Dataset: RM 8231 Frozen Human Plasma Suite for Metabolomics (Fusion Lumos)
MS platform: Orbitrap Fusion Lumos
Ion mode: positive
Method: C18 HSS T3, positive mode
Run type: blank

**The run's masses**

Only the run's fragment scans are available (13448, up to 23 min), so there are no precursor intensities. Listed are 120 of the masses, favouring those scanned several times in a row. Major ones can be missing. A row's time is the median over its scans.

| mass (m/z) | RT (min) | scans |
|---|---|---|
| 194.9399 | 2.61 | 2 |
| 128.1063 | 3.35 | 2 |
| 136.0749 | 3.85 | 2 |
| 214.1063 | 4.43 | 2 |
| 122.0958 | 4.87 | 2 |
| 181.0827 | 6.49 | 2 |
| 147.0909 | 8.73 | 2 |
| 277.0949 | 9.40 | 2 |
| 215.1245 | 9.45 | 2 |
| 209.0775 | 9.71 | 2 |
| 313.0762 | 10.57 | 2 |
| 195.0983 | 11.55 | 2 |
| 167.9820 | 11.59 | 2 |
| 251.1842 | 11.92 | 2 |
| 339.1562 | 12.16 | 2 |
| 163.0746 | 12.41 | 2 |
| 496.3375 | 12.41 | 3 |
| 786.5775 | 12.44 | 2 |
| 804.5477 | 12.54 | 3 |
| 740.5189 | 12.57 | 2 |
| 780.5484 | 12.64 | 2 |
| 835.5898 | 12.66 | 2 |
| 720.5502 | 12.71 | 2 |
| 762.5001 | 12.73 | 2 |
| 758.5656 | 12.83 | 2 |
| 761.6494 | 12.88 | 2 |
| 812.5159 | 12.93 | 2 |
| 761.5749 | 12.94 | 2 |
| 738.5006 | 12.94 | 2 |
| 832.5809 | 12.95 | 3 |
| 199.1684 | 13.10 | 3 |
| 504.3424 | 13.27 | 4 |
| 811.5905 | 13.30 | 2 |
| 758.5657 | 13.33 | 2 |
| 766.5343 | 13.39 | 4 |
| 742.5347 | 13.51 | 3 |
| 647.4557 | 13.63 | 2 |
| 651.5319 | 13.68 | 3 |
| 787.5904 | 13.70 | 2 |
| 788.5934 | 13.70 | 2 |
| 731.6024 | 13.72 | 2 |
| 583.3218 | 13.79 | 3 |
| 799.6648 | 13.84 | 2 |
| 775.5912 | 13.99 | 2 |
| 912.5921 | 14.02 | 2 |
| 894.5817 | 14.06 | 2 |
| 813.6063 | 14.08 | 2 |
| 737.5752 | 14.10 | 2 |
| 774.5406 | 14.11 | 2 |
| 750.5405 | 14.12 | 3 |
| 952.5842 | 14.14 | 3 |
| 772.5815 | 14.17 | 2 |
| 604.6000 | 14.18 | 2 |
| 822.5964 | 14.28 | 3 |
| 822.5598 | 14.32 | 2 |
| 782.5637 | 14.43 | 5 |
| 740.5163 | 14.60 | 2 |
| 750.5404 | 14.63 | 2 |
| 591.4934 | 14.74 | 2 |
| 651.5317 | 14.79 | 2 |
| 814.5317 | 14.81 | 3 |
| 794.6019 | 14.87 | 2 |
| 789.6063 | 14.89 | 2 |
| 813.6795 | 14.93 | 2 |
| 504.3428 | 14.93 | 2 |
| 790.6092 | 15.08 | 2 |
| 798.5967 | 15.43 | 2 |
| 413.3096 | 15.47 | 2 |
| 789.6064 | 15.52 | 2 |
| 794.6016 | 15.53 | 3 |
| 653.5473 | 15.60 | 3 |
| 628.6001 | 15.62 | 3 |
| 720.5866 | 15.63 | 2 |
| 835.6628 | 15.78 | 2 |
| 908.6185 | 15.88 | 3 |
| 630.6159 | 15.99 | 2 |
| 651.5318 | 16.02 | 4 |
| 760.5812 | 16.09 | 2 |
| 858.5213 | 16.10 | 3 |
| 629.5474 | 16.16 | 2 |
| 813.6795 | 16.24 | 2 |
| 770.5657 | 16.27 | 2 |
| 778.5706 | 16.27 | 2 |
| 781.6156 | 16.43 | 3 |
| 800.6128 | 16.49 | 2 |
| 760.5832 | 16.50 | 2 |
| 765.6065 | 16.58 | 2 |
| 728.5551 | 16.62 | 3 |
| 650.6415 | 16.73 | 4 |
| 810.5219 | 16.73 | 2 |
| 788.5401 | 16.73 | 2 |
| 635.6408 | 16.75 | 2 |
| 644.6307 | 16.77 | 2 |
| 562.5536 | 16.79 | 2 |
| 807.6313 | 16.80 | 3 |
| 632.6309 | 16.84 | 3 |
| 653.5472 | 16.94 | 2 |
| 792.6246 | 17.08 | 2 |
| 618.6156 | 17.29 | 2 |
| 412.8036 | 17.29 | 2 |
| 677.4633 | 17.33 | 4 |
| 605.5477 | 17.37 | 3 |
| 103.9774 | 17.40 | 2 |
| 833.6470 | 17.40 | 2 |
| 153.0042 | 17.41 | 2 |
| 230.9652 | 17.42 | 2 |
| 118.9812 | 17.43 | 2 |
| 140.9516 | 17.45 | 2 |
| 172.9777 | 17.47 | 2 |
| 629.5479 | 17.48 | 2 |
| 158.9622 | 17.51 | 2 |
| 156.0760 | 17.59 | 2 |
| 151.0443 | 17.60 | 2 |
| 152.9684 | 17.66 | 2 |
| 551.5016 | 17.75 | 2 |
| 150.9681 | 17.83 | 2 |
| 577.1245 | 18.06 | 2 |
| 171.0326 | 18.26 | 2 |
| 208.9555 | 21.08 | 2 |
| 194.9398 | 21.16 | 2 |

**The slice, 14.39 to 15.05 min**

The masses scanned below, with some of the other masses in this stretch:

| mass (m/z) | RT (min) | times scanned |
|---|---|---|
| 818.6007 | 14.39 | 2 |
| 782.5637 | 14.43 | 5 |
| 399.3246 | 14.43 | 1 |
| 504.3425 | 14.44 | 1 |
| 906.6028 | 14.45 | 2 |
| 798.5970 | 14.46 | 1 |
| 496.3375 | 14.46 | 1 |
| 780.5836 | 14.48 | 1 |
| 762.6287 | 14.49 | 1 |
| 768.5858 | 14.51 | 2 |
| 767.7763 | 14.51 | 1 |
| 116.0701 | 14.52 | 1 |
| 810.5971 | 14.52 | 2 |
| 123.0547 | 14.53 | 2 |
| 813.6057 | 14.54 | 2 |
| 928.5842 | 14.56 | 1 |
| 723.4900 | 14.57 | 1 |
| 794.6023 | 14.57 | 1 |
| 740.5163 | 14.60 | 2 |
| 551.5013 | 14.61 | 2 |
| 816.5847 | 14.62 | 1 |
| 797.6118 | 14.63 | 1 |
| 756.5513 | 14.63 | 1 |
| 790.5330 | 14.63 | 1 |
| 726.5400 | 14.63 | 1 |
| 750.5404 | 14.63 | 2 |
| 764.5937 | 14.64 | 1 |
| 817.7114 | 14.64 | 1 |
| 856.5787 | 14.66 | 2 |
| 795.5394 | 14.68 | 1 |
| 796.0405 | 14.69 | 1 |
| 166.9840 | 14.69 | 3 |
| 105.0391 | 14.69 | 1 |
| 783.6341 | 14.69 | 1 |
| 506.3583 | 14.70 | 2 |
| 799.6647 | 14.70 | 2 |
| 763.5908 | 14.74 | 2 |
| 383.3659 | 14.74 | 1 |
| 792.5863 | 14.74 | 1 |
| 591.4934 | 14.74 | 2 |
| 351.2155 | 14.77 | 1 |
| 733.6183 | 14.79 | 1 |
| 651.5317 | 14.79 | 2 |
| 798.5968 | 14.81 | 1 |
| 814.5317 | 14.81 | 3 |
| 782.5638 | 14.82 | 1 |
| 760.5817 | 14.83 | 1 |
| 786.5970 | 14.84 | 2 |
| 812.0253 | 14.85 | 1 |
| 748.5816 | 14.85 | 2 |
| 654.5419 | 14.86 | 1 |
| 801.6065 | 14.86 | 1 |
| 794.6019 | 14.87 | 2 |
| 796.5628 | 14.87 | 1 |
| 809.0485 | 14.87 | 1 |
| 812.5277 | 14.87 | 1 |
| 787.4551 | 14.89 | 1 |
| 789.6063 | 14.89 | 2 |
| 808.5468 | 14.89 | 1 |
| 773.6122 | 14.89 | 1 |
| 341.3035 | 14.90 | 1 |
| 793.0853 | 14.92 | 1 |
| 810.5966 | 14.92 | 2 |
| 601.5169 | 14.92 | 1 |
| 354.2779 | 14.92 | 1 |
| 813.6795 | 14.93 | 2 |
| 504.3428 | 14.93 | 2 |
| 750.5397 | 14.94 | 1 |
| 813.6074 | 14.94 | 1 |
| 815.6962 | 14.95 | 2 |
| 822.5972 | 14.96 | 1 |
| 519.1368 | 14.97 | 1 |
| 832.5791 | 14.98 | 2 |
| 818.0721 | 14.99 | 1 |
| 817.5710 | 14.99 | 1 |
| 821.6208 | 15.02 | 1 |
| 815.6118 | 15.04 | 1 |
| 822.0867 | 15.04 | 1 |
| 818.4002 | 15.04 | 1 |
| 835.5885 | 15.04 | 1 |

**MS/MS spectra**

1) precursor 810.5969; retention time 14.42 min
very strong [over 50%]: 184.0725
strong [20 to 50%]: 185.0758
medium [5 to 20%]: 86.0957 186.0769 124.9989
Fragments are those of a phosphatidylcholine. Mass fits PC 38:4, C46H84NO8P, as [M+H]+.
Peak formulas, by exact mass:
- 184.0725 C5H15NO4P+
- 124.9989 C2H6O4P+
- 86.0957 C5H12N+

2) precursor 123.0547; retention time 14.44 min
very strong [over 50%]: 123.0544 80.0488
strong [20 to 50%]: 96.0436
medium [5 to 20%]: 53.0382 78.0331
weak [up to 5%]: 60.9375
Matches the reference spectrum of Nicotinamide. Formula C6H6N2O, ion [M+H]+, structure C(N)(=O)c1cccnc1. Compound class: Pyridines and derivatives.
Peak formulas, by exact mass:
- 123.0544 precursor
- 96.0436 C5H6NO+ (loss of HCN)
- 80.0488 C5H6N+ (loss of HNCO)
- 78.0331 C5H4N+ (loss of CH3NO)
- 53.0382 C4H5+ (loss of C2H2N2O)

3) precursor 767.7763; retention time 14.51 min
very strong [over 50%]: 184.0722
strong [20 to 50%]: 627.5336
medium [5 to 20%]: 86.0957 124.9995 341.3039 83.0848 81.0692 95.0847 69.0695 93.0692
Small ions: 95.0847 C7H11+, 93.0692 C7H9+, 86.0957 C5H12N+, 83.0848 C6H11+, 81.0692 C6H9+, 69.0695 C5H9+.

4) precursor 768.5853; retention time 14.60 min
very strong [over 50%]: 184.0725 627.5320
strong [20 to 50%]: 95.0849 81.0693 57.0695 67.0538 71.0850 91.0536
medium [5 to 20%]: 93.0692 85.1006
Lipid: PC O-36:4 (C44H82NO7P, [M+H]+).
Peak formulas, by exact mass:
- 627.5320 C41H71O4+
- 184.0725 C5H15NO4P+
- 95.0849 C7H11+
- 93.0692 C7H9+
- 91.0536 C7H7+
- 85.1006 C6H13+
- 81.0693 C6H9+
- 71.0850 C5H11+
- 67.0538 C5H7+
- 57.0695 C4H9+

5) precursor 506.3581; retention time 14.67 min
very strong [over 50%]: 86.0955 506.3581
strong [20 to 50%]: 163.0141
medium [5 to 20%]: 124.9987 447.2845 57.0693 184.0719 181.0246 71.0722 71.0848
The ion is C26H53NO6P+. Confidence 1.00. Class: Glycerophospholipids.
Peak formulas, by exact mass:
- 506.3581 precursor
- 447.2845 C23H44O6P+ (loss of C3H9N)
- 184.0719 C5H15NO4P+
- 181.0246 C5H10O5P+
- 163.0141 C5H8O4P+
- 124.9987 C2H6O4P+
- 86.0955 C5H12N+
- 71.0848 C5H11+
- 57.0693 C4H9+

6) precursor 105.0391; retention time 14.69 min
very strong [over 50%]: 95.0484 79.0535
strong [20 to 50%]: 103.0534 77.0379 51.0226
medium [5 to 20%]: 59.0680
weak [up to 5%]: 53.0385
No annotation.

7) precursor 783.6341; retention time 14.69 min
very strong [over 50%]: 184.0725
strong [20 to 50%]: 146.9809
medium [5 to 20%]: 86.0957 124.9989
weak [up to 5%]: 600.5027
Ion C45H88N2O6P+, likely [M+H]+ of C45H87N2O6P; structure open. Confidence 0.95. Class: Sphingolipids.
Peak formulas, by exact mass:
- 184.0725 C5H15NO4P+
- 124.9989 C2H6O4P+
- 86.0957 C5H12N+

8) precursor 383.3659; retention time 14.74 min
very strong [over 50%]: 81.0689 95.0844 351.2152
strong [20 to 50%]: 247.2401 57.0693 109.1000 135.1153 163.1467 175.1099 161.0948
Ion formula probably C28H47+. Confidence 0.68.
Peak formulas, by exact mass:
- 247.2401 C18H31+
- 163.1467 C12H19+
- 135.1153 C10H15+
- 109.1000 C8H13+
- 95.0844 C7H11+
- 81.0689 C6H9+
- 57.0693 C4H9+

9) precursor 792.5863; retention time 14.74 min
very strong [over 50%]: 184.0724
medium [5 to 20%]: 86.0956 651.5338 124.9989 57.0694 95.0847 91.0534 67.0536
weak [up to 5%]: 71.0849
[M+H]+ of PC O-38:6, C46H82NO7P (rule-based lipid annotation).
Peak formulas, by exact mass:
- 184.0724 C5H15NO4P+
- 124.9989 C2H6O4P+
- 95.0847 C7H11+
- 91.0534 C7H7+
- 86.0956 C5H12N+
- 71.0849 C5H11+
- 67.0536 C5H7+
- 57.0694 C4H9+

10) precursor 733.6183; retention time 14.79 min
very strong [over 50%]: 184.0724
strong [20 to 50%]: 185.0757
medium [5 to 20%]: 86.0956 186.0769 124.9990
sphingomyelin; SM 36:0;O2; C41H85N2O6P; [M+H]+.
Peak formulas, by exact mass:
- 184.0724 C5H15NO4P+
- 124.9990 C2H6O4P+
- 86.0956 C5H12N+

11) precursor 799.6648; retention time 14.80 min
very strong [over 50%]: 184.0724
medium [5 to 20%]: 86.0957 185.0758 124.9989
SM 41:2;O2, C46H91N2O6P, [M+H]+; sphingomyelin by its class-specific fragments.
Peak formulas, by exact mass:
- 184.0724 C5H15NO4P+
- 124.9989 C2H6O4P+
- 86.0957 C5H12N+

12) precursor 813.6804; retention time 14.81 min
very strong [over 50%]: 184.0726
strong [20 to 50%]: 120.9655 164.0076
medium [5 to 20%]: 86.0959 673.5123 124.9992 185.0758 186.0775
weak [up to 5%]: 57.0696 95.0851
[M+H]+ of SM 42:2;O2, C47H93N2O6P (rule-based lipid annotation).
Peak formulas, by exact mass:
- 184.0726 C5H15NO4P+
- 124.9992 C2H6O4P+
- 95.0851 C7H11+
- 86.0959 C5H12N+
- 57.0696 C4H9+

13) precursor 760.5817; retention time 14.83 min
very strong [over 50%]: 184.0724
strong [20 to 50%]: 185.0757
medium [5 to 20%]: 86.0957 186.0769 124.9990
Lipid: PC 34:1 (C42H82NO8P, [M+H]+).
Peak formulas, by exact mass:
- 184.0724 C5H15NO4P+
- 124.9990 C2H6O4P+
- 86.0957 C5H12N+

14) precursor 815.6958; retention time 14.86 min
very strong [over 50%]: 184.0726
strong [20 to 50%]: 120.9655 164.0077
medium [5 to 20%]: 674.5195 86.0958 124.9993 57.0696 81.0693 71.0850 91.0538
Level 3: SM 42:1;O2 | C47H95N2O6P | [M+H]+.
Peak formulas, by exact mass:
- 184.0726 C5H15NO4P+
- 124.9993 C2H6O4P+
- 91.0538 C7H7+
- 86.0958 C5H12N+
- 81.0693 C6H9+
- 71.0850 C5H11+
- 57.0696 C4H9+

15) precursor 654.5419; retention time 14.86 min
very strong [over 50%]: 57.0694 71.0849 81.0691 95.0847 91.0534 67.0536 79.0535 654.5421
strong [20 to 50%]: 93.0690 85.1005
Small ions: 95.0847 C7H11+, 93.0690 C7H9+, 91.0534 C7H7+, 85.1005 C6H13+, 81.0691 C6H9+, 79.0535 C6H7+, 71.0849 C5H11+, 67.0536 C5H7+, 57.0694 C4H9+. Commonly read as 91.0534 (benzyl or tropylium), though other structures fit. Tentative formulas, best first: C42H72NO4+ 0.42.

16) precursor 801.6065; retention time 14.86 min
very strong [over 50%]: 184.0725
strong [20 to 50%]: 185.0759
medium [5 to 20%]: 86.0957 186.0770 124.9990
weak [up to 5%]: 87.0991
Ion formula probably C42H87N2NaO8P+. This ion alone may not settle the call. Confidence 0.79.
Peak formulas, by exact mass:
- 86.0957 C5H12N+

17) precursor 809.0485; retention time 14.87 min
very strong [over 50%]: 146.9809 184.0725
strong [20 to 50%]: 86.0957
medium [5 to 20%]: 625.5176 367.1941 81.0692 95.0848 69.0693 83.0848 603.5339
Small ions: 95.0848 C7H11+, 86.0957 C5H12N+, 83.0848 C6H11+, 81.0692 C6H9+, 69.0693 C5H9+.

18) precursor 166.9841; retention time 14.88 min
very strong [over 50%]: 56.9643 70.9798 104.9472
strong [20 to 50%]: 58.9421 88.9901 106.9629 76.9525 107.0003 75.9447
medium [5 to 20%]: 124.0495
Reads as inorganic or metal-containing ion. Confidence 0.80.

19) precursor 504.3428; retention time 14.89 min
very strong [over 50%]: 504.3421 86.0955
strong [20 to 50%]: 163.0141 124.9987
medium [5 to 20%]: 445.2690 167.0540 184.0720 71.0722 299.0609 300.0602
Ion formula probably C26H51NO6P+. Confidence 0.84. Class: Glycerophospholipids.
Peak formulas, by exact mass:
- 504.3421 precursor
- 445.2690 C23H42O6P+ (loss of C3H9N)
- 184.0720 C5H15NO4P+
- 163.0141 C5H8O4P+
- 124.9987 C2H6O4P+
- 86.0955 C5H12N+

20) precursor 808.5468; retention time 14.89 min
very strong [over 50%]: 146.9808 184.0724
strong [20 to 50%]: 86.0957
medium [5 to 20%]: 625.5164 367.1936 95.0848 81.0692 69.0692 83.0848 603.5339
Small ions: 95.0848 C7H11+, 86.0957 C5H12N+, 83.0848 C6H11+, 81.0692 C6H9+, 69.0692 C5H9+.

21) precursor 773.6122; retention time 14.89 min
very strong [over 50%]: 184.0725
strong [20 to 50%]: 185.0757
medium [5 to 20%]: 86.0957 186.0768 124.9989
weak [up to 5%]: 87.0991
Probably SM 38:2;O3, C43H85N2O7P, as [M+H]+. Confidence 0.84.
Peak formulas, by exact mass:
- 184.0725 C5H15NO4P+
- 124.9989 C2H6O4P+
- 86.0957 C5H12N+

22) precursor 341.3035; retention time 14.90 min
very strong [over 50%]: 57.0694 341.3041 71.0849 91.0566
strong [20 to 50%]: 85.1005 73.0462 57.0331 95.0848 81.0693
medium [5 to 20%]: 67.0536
Probably MG 18:0, C21H42O4, as [M+H-H2O]+. Confidence 0.83.
Peak formulas, by exact mass:
- 341.3041 precursor
- 95.0848 C7H11+
- 85.1005 C6H13+
- 81.0693 C6H9+
- 71.0849 C5H11+
- 67.0536 C5H7+
- 57.0694 C4H9+
- 57.0331 C3H5O+

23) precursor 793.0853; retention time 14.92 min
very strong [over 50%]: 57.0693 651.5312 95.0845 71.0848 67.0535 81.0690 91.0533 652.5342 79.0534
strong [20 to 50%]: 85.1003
Small ions: 95.0845 C7H11+, 91.0533 C7H7+, 85.1003 C6H13+, 81.0690 C6H9+, 79.0534 C6H7+, 71.0848 C5H11+, 67.0535 C5H7+, 57.0693 C4H9+. Commonly read as 91.0533 (benzyl or tropylium), though other structures fit.

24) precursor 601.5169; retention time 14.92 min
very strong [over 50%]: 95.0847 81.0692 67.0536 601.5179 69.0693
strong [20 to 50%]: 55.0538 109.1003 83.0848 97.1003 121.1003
Ion C39H69O4+, likely [M+H-H2O]+ of C39H70O5; structure open. Confidence 0.91. Class: Glycerolipids.
Peak formulas, by exact mass:
- 601.5179 precursor
- 121.1003 C9H13+
- 109.1003 C8H13+
- 97.1003 C7H13+
- 95.0847 C7H11+
- 83.0848 C6H11+
- 81.0692 C6H9+
- 69.0693 C5H9+
- 67.0536 C5H7+
- 55.0538 C4H7+

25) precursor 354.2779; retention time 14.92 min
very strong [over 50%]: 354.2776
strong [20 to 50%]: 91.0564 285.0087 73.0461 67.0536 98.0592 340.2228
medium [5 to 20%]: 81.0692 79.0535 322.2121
Small ions: 98.0592 C5H8NO+, 81.0692 C6H9+, 79.0535 C6H7+, 67.0536 C5H7+.

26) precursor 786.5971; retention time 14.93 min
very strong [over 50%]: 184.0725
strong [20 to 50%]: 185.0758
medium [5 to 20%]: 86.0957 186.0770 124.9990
PC 36:2, C44H84NO8P, [M+H]+; phosphatidylcholine by its class-specific fragments.
Peak formulas, by exact mass:
- 184.0725 C5H15NO4P+
- 124.9990 C2H6O4P+
- 86.0957 C5H12N+

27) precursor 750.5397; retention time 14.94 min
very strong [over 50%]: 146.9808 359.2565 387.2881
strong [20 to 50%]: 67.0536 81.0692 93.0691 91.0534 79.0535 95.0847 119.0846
The ion is C43H77NO7P+. Confidence 1.00. Class: Glycerophospholipids.
Peak formulas, by exact mass:
- 387.2881 C25H39O3+
- 359.2565 C23H35O3+
- 119.0846 C9H11+
- 95.0847 C7H11+
- 93.0691 C7H9+
- 91.0534 C7H7+
- 81.0692 C6H9+
- 79.0535 C6H7+
- 67.0536 C5H7+

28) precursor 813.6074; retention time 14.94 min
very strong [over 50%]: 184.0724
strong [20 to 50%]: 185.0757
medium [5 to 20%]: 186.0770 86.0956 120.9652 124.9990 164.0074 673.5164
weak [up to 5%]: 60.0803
Ion formula probably C43H87N2NaO8P+. This ion alone may not settle the call. Confidence 0.60.
Peak formulas, by exact mass:
- 164.0074 C2H8NNaO4P+
- 86.0956 C5H12N+
- 60.0803 C3H10N+

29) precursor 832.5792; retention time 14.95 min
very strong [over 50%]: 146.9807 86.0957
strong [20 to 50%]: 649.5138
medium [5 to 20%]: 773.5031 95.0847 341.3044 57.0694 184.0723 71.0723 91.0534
Ion C46H84NNaO8P+, likely [M+Na]+ of C46H84NO8P; structure open. Confidence 0.84. Class: Glycerophospholipids.
Peak formulas, by exact mass:
- 773.5031 C43H75NaO8P+ (loss of C3H9N)
- 341.3044 C24H39N+•
- 146.9807 C2H5NaO4P+
- 95.0847 C7H11+
- 91.0534 C7H7+
- 86.0957 C5H12N+
- 57.0694 C4H9+

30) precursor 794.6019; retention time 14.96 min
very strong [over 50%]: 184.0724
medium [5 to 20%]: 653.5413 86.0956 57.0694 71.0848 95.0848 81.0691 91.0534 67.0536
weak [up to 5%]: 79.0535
ether phosphatidylcholine; PC O-38:5; C46H84NO7P; [M+H]+.
Peak formulas, by exact mass:
- 653.5413 C36H78O7P+
- 184.0724 C5H15NO4P+
- 95.0848 C7H11+
- 91.0534 C7H7+
- 86.0956 C5H12N+
- 81.0691 C6H9+
- 79.0535 C6H7+
- 71.0848 C5H11+
- 67.0536 C5H7+
- 57.0694 C4H9+

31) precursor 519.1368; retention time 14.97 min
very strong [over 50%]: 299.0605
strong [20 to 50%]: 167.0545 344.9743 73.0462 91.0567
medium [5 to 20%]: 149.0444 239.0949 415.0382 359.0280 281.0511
Reads as siloxane background ion. Confidence 0.95.

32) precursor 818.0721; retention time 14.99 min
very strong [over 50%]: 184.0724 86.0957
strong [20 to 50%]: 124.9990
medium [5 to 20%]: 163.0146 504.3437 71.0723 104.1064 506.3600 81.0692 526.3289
Small ions: 104.1064 C5H14NO+, 86.0957 C5H12N+, 81.0692 C6H9+.

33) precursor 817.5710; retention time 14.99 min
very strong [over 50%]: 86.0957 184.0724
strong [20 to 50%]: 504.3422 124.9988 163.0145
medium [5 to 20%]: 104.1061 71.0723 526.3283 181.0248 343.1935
Small ions: 104.1061 C5H14NO+, 86.0957 C5H12N+.

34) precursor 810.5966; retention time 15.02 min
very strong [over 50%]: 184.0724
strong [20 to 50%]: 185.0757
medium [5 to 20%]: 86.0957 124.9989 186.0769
Level 3: PC 38:4 | C46H84NO8P | [M+H]+. Sum composition; the individual chains are not resolved.
Peak formulas, by exact mass:
- 184.0724 C5H15NO4P+
- 124.9989 C2H6O4P+
- 86.0957 C5H12N+

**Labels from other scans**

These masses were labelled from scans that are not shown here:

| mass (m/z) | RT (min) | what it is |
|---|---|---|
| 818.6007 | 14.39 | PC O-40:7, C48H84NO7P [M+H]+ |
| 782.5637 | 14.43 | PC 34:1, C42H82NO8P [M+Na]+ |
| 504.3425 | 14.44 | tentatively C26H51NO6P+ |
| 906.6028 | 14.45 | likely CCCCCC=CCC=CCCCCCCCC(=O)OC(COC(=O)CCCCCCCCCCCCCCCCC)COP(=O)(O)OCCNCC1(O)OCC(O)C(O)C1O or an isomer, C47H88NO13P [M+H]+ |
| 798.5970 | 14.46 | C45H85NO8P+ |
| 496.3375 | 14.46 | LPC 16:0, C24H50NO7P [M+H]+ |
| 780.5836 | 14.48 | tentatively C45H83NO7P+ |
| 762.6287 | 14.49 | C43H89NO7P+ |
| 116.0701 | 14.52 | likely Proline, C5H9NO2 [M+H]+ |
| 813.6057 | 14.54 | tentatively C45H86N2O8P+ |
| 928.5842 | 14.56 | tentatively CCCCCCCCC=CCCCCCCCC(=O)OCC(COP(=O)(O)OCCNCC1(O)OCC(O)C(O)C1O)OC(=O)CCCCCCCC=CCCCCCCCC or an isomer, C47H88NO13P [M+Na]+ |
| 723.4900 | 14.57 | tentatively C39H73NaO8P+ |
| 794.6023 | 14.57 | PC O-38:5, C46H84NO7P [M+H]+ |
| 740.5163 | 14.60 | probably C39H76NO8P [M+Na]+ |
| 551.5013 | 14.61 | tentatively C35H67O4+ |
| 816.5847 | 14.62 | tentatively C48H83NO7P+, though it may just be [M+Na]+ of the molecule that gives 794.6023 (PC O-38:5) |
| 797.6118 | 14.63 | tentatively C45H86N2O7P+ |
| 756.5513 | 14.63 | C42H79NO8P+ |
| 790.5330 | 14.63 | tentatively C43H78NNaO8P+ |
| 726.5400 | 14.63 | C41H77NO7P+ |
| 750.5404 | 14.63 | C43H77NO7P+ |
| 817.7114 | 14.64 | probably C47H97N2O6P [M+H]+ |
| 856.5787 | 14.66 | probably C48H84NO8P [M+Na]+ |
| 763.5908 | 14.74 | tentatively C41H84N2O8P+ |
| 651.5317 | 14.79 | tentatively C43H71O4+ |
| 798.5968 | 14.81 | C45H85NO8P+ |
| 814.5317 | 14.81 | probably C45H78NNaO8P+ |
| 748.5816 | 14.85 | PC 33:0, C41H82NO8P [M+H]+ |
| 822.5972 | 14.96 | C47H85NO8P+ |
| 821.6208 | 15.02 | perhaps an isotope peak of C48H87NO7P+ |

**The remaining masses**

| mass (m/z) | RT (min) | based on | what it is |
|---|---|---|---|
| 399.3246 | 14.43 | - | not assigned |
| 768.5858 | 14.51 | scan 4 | PC O-36:4, C44H82NO7P [M+H]+ |
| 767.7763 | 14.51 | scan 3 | not assigned |
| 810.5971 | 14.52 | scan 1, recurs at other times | PC 38:4, C46H84NO8P [M+H]+ (perhaps background, or a peak's tail) |
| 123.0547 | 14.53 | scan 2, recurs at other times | putatively Nicotinamide, C6H6N2O [M+H]+ (perhaps background, or a peak's tail) |
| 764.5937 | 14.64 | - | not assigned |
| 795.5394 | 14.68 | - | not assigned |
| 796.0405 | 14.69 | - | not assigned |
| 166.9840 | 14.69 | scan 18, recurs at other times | probably an inorganic or metal-containing ion (perhaps background, or a peak's tail) |
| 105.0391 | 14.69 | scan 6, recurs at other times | not assigned (perhaps background, or a peak's tail) |
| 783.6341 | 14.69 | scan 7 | probably C45H87N2O6P [M+H]+ |
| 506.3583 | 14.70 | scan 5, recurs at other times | C26H53NO6P+ (perhaps background, or a peak's tail) |
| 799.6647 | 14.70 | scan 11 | SM 41:2;O2, C46H91N2O6P [M+H]+ |
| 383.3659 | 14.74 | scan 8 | tentatively C28H47+ |
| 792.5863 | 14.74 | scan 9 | PC O-38:6, C46H82NO7P [M+H]+ |
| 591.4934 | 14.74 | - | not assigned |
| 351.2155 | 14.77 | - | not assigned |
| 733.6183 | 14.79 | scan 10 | SM 36:0;O2, C41H85N2O6P [M+H]+ |
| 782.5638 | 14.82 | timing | probably [M+Na]+ of the molecule that gives 760.5817 (PC 34:1) |
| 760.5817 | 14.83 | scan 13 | PC 34:1, C42H82NO8P [M+H]+ |
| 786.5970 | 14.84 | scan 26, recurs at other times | PC 36:2, C44H84NO8P [M+H]+ (perhaps background, or a peak's tail) |
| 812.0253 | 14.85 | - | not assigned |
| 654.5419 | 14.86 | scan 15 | not assigned |
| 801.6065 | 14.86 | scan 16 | tentatively C42H87N2NaO8P+ |
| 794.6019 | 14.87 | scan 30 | PC O-38:5, C46H84NO7P [M+H]+ |
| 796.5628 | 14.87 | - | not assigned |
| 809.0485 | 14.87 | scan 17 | not assigned |
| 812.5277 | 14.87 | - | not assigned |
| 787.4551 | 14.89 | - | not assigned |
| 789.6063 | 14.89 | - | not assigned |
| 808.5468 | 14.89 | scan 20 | not assigned |
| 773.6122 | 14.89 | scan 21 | likely SM 38:2;O3, C43H85N2O7P [M+H]+ |
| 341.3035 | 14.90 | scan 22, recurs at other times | likely MG 18:0, C21H42O4 [M+H-H2O]+ (perhaps background, or a peak's tail) |
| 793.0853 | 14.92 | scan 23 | not assigned |
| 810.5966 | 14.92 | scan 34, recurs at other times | PC 38:4, C46H84NO8P [M+H]+ (perhaps background, or a peak's tail) |
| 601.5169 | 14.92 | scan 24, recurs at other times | probably C39H70O5 [M+H-H2O]+ (perhaps background, or a peak's tail) |
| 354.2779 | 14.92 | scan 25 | not assigned |
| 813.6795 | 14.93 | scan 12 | SM 42:2;O2, C47H93N2O6P [M+H]+ |
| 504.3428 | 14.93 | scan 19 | tentatively C26H51NO6P+ |
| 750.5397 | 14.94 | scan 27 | C43H77NO7P+ |
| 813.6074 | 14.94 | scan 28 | tentatively C43H87N2NaO8P+ |
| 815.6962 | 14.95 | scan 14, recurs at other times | SM 42:1;O2, C47H95N2O6P [M+H]+ (perhaps background, or a peak's tail) |
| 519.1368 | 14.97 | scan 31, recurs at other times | probably a siloxane background ion (perhaps background, or a peak's tail) |
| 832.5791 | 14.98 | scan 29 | probably C46H84NO8P [M+Na]+ |
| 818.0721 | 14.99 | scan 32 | not assigned |
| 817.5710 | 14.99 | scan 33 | not assigned |
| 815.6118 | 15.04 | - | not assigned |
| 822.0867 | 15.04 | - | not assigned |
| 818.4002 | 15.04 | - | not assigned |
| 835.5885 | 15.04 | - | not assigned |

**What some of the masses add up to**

- At 14.83 min, 2 masses probably come from one molecule, PC 34:1 (C42H82NO8P): 760.5817 [M+H]+ and 782.5638 [M+Na]+.